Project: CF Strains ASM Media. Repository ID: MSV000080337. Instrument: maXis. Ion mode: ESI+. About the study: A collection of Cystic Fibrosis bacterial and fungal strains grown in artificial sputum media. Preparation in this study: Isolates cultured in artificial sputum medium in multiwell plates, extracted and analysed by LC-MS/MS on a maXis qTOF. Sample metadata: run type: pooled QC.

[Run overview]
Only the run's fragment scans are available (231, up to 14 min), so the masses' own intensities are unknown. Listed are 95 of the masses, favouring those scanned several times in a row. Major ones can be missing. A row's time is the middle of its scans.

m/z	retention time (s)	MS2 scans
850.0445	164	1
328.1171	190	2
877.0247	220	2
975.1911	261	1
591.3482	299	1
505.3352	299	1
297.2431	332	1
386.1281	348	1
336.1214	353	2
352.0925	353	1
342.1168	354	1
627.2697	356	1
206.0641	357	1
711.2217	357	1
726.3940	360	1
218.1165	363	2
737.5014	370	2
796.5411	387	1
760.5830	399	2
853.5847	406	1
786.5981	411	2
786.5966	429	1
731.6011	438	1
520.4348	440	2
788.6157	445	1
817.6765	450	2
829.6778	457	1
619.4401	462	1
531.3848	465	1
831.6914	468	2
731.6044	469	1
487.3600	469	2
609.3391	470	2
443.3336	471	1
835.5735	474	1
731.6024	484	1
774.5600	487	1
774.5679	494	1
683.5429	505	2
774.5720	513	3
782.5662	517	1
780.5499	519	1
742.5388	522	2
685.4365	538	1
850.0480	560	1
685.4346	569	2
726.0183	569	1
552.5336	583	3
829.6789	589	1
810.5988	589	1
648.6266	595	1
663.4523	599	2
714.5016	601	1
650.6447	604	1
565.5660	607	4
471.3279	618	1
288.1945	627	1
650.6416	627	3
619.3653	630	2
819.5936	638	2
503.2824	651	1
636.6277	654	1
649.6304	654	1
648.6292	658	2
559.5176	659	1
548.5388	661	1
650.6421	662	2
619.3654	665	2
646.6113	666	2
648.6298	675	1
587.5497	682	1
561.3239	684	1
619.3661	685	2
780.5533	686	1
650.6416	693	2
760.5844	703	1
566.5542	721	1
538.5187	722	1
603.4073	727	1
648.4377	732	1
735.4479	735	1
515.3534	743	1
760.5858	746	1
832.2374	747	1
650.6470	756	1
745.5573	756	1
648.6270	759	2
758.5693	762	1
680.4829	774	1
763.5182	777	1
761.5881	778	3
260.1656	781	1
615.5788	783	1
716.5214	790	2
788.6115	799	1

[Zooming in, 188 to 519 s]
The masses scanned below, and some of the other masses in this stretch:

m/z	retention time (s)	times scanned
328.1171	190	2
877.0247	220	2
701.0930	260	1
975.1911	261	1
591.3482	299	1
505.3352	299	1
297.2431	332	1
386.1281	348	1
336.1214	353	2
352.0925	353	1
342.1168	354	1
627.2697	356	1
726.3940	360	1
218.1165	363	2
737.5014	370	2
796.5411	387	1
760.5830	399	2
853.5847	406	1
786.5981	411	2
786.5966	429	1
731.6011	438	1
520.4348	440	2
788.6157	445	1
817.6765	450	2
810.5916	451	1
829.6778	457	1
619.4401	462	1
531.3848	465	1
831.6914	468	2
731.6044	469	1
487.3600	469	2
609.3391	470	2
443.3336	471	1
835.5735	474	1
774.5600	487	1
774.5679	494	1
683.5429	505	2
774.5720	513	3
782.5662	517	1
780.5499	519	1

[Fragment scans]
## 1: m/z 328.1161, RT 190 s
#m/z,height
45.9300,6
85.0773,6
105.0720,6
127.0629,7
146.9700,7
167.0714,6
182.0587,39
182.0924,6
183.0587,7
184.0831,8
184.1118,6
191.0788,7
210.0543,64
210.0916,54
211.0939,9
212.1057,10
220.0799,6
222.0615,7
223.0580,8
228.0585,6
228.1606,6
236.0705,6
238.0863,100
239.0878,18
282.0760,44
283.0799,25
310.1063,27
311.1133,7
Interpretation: Likely formula C18H17NO5 ([M+H]+, ion C18H18NO5+). Confidence 0.89.
Peak formulas, by exact mass: 167.0714 = C9H11O3+; 182.0587 = C12H8NO+; 184.1118 = C13H14N+; 210.0543 = C13H8NO2+; 210.0916 = C14H12NO+; 212.1057 = C14H14NO+; 236.0705 = C15H10NO2+ loss of C3H8O3; 238.0863 = C15H12NO2+ loss of C3H6O3; 282.0760 = C16H12NO4+ loss of C2H6O; 310.1063 = C18H16NO4+ loss of H2O

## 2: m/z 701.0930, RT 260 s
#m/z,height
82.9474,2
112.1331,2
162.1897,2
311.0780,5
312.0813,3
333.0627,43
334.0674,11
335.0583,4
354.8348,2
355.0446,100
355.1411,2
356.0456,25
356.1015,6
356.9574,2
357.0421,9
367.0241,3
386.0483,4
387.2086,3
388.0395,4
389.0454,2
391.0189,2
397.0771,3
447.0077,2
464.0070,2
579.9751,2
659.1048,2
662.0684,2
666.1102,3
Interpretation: Formula candidates: C29H26NaO19+ 0.25.

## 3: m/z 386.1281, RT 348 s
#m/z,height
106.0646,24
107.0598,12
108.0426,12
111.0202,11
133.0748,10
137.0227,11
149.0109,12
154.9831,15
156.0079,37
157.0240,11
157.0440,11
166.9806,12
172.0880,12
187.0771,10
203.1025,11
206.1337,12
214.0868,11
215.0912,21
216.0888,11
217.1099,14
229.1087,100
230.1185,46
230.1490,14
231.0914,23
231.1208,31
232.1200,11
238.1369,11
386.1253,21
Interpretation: Likely formula C18H19N5O3S ([M+H]+, ion C18H20N5O3S+). Confidence 0.81.
Peak formulas, by exact mass: 106.0646 = C7H8N+; 107.0598 = C6H7N2+; 111.0202 = C4H3N2O2+; 133.0748 = C8H9N2+; 137.0227 = C7H5O3+; 157.0440 = C6H9N2OS+; 172.0880 = C10H10N3+; 214.0868 = C13H12NO2+; 215.0912 = C11H11N4O+; 216.0888 = C10H10N5O+; 229.1087 = C12H13N4O+; 230.1185 = C14H16NO2+; 231.1208 = C15H19S+; 232.1200 = C11H14N5O+; 386.1253 = C18H20N5O3S+ precursor

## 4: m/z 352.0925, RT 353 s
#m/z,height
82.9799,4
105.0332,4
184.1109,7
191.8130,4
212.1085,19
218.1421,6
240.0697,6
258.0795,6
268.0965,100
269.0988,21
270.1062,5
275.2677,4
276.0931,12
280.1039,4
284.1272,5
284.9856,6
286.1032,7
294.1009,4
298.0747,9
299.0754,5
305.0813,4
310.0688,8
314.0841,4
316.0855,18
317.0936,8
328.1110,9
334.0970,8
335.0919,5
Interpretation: Formula candidates: C16H16F2N3O2S+ 0.89. Top candidate: [M+H]+ of C16H15F2N3O2S. Under C16H16F2N3O2S+: assigned product ions: 310.0688 C15H14F2NO2S+, 286.1032 C15H16N3OS+, 276.0931 C14H12F2N3O+, 268.0965 C14H16F2NS+, 184.1109 C13H14N+, 105.0332 C7H5O+.

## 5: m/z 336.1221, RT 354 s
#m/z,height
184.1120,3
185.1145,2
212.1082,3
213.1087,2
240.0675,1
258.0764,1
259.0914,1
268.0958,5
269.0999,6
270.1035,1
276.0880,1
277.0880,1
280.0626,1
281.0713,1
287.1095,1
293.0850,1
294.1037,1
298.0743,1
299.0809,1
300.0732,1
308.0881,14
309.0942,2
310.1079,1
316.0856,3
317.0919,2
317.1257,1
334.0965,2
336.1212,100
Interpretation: Likely Coumarin 314, CCOC(=O)c1cc2cc3c4c(c2oc1=O)CCCN4CCC3 (C18H19NO4, [M+Na]+). Confidence 0.88. Likely class: Coumarins and derivatives.
Structure candidates for C18H19NO4 [M+Na]+, most likely first: Coumarin 314, CCOC(=O)c1cc2cc3c4c(c2oc1=O)CCCN4CCC3: 88%; not listed: 12%
Peak formulas, by exact mass: 184.1120 = C13H14N+; 212.1082 = C14H14NO+; 240.0675 = C14H10NO3+ loss of C4H9NaO; 258.0764 = C14H12NO4+ loss of C4H7Na; 277.0880 = C18H13O3+; 308.0881 = C16H15NNaO4+ loss of C2H4; 336.1212 = C18H19NNaO4+ precursor

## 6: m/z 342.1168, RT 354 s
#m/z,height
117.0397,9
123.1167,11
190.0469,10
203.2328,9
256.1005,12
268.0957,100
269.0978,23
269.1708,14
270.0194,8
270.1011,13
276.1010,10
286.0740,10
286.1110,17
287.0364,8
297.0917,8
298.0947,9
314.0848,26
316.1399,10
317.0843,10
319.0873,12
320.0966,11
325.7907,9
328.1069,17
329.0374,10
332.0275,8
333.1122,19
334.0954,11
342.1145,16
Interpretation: Losses from the precursor: C2H4 to 314.0848. Low-mass fragments fit 123.1167 C9H15+.

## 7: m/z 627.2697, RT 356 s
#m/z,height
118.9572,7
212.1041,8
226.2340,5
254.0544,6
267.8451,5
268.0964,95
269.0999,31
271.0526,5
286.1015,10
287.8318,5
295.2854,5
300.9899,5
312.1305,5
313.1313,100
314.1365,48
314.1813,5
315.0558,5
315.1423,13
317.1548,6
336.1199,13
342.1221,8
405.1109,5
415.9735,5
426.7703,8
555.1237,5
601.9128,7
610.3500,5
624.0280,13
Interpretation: Appears at about the same time as scan 5, and the two masses fit one molecule, C18H19NO4, as [M+Na]+ there and [2M+H]+ here. That would make the ion C36H39N2O8+.
Peak formulas, by exact mass: 268.0964 = C16H14NO3+; 317.1548 = C22H21O2+

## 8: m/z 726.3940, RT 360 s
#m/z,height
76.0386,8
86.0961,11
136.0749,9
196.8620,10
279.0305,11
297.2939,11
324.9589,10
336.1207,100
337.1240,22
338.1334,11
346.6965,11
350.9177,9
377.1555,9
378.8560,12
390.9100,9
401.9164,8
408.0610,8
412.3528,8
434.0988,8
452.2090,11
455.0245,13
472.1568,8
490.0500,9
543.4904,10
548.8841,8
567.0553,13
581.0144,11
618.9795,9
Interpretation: Low-mass fragments fit 86.0961 C5H12N+, 76.0386 C2H6NO2+.

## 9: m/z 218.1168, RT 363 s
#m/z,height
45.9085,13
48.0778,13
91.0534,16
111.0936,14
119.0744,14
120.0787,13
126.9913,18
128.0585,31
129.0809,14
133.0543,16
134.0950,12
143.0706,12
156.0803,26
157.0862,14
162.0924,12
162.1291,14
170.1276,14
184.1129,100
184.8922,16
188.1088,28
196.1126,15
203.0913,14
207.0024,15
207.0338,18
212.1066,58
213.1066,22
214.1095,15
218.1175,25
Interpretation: Ion formula probably C13H16NO2+. This scan alone may not settle the call. Much of the strong signal is not assigned to this ion.

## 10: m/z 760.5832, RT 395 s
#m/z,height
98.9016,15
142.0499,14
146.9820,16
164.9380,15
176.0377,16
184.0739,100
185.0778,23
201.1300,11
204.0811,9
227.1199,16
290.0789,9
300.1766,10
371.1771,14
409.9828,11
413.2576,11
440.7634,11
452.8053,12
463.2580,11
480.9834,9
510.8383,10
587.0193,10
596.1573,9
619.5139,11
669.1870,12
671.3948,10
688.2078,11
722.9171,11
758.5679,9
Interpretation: Probably PC 34:1, C42H82NO8P, as [M+H]+.

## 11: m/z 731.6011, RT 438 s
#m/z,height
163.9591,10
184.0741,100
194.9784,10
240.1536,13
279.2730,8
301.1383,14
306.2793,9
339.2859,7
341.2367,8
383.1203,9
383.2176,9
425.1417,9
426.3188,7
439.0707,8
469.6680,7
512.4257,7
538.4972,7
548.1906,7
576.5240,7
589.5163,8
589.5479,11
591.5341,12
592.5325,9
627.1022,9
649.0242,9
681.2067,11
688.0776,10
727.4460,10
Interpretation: Ion formula probably C41H84N2O6P+. This scan alone may not settle the call. Confidence 0.86.
Peak formulas, by exact mass: 184.0741 = C5H15NO4P+; 306.2793 = C20H36NO+; 512.4257 = C30H59NO3P+

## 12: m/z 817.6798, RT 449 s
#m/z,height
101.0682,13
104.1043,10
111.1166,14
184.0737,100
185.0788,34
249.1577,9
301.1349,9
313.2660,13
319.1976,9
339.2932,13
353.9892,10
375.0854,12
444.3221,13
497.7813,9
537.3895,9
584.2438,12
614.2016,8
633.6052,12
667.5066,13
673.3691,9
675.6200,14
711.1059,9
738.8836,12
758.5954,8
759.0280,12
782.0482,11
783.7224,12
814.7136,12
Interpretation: Probably PC O-38:2, C46H90NO7P, as [M+NH4]+. Confidence 0.74.
Peak formulas, by exact mass: 111.1166 = C8H15+; 184.0737 = C5H15NO4P+; 444.3221 = C24H47NO4P+; 537.3895 = C28H58O7P+

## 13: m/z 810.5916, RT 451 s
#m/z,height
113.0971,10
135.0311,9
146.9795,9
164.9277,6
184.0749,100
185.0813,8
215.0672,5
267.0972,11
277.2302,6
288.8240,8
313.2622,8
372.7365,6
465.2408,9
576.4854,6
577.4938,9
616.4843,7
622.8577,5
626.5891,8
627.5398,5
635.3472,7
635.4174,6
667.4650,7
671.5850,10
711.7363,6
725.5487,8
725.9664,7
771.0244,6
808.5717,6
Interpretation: Ion formula probably C44H86NNaO8P+. Another ion of the same compound would help confirm this. Confidence 0.69.
Peak formulas, by exact mass: 113.0971 = C7H13O+; 185.0813 = C9H13O4+; 577.4938 = C33H70O5P+; 616.4843 = C36H68NNaO3P+; 627.5398 = C41H71O4+; 667.4650 = C36H69NaO7P+

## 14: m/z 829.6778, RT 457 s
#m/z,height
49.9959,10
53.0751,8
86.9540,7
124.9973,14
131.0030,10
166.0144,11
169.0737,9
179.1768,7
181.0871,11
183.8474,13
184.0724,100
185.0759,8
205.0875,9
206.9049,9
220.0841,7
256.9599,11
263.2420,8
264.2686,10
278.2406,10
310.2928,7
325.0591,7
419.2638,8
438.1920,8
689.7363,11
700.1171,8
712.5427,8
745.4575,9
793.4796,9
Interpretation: Ion formula probably C47H94N2O7P+. Confidence 0.74.
Peak formulas, by exact mass: 124.9973 = C4HN2O3+; 166.0144 = C7H4NO4+; 169.0737 = C4H14N2O3P+; 181.0871 = C10H13O3+; 184.0724 = C5H15NO4P+; 264.2686 = C18H34N+

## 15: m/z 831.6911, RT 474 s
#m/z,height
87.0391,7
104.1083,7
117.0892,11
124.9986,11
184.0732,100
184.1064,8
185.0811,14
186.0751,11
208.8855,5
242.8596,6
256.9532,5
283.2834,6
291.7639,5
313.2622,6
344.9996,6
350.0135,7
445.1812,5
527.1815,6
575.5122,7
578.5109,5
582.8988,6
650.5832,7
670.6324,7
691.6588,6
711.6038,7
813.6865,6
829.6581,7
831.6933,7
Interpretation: Ion formula probably C47H96N2O7P+.
Peak formulas, by exact mass: 104.1083 = C5H14NO+; 184.0732 = C5H15NO4P+; 185.0811 = C9H13O4+; 313.2622 = C21H33N2+; 578.5109 = C36H68NO4+; 813.6865 = C47H94N2O6P+ loss of H2O; 831.6933 = C47H96N2O7P+ precursor

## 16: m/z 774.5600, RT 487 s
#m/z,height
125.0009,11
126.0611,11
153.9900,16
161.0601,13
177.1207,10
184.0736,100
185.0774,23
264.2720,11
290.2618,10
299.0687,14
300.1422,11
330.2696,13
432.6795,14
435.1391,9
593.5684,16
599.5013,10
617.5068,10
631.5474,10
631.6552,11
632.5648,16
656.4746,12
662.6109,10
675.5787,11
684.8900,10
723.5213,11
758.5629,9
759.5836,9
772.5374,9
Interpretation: Ion formula probably C42H81NO9P+. This scan alone may not settle the call. Confidence 0.62.
Peak formulas, by exact mass: 125.0009 = C2H6O4P+; 153.9900 = C2H5NO5P+; 161.0601 = C10H9O2+; 184.0736 = C5H15NO4P+; 599.5013 = C39H67O4+; 617.5068 = C39H70O3P+; 632.5648 = C40H74NO4+

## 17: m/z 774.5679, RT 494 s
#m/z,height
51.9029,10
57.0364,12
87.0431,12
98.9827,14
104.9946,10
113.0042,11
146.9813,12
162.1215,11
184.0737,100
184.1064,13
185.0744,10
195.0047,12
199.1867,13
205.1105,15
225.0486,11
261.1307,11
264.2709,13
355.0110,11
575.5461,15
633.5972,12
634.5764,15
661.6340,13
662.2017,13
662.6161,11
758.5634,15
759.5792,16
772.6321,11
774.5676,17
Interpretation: A weak lead: PC 34:1;O2, C42H82NO10P, [M+H-H2O]+.

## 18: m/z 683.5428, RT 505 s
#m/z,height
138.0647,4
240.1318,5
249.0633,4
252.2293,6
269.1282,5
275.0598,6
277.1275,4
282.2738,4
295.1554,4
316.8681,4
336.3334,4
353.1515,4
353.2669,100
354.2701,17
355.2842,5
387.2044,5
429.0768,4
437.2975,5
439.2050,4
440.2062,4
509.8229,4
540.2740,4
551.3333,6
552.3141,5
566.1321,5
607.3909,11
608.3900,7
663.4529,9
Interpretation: Ion formula C38H76NaO8+; adduct and structure open. This scan alone may not settle the call. Confidence 0.91.

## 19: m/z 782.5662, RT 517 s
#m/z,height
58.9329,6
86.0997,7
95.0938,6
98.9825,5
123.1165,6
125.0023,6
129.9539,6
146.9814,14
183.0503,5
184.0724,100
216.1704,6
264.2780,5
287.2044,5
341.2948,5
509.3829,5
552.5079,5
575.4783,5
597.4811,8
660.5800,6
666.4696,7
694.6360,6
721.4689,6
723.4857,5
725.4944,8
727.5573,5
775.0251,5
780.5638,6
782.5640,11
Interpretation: Probably PC 36:4, C44H80NO8P, as [M+H]+. Confidence 0.89.
Peak formulas, by exact mass: 123.1165 = C9H15+; 184.0724 = C5H15NO4P+; 575.4783 = C33H68O5P+; 597.4811 = C32H70O7P+; 666.4696 = C41H65NO4P+; 782.5640 = C44H81NO8P+ precursor

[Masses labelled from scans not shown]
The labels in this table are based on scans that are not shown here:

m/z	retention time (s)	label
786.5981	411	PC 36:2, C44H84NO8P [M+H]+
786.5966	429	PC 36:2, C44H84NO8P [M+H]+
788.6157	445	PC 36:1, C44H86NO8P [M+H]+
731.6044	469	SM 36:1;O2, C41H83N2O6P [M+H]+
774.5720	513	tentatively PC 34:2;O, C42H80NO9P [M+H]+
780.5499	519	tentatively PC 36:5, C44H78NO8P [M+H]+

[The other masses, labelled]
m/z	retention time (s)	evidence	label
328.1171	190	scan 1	probably C18H17NO5 [M+H]+
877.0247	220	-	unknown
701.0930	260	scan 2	unknown
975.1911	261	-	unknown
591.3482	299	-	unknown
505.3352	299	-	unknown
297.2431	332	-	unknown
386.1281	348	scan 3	probably C18H19N5O3S [M+H]+
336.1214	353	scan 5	likely Coumarin 314, C18H19NO4 [M+Na]+, usually a lab contaminant
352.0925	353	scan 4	unknown
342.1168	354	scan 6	unknown
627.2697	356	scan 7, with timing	probably [2M+H]+ of the molecule that gives 336.1214 (likely Coumarin 314), usually a lab contaminant
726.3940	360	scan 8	unknown
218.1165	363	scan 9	tentatively C13H16NO2+ (the spectrum may be mixed)
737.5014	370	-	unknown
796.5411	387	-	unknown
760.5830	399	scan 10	likely PC 34:1, C42H82NO8P [M+H]+
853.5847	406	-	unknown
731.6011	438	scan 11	tentatively C41H84N2O6P+
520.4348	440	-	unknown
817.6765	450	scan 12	likely PC O-38:2, C46H90NO7P [M+NH4]+
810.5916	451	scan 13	tentatively C44H86NNaO8P+
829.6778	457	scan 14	tentatively C47H94N2O7P+
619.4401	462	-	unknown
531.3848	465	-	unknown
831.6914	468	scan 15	tentatively C47H96N2O7P+
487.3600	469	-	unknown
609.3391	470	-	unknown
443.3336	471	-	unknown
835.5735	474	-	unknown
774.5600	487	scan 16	tentatively C42H81NO9P+
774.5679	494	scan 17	tentatively PC 34:1;O2, C42H82NO10P [M+H-H2O]+
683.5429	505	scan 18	probably C38H76NaO8+
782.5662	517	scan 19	likely PC 36:4, C44H80NO8P [M+H]+

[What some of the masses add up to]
- At 353 s, 2 masses probably come from one molecule, likely Coumarin 314 (C18H19NO4), usually a lab contaminant: 336.1214 [M+Na]+ and 627.2697 [2M+H]+.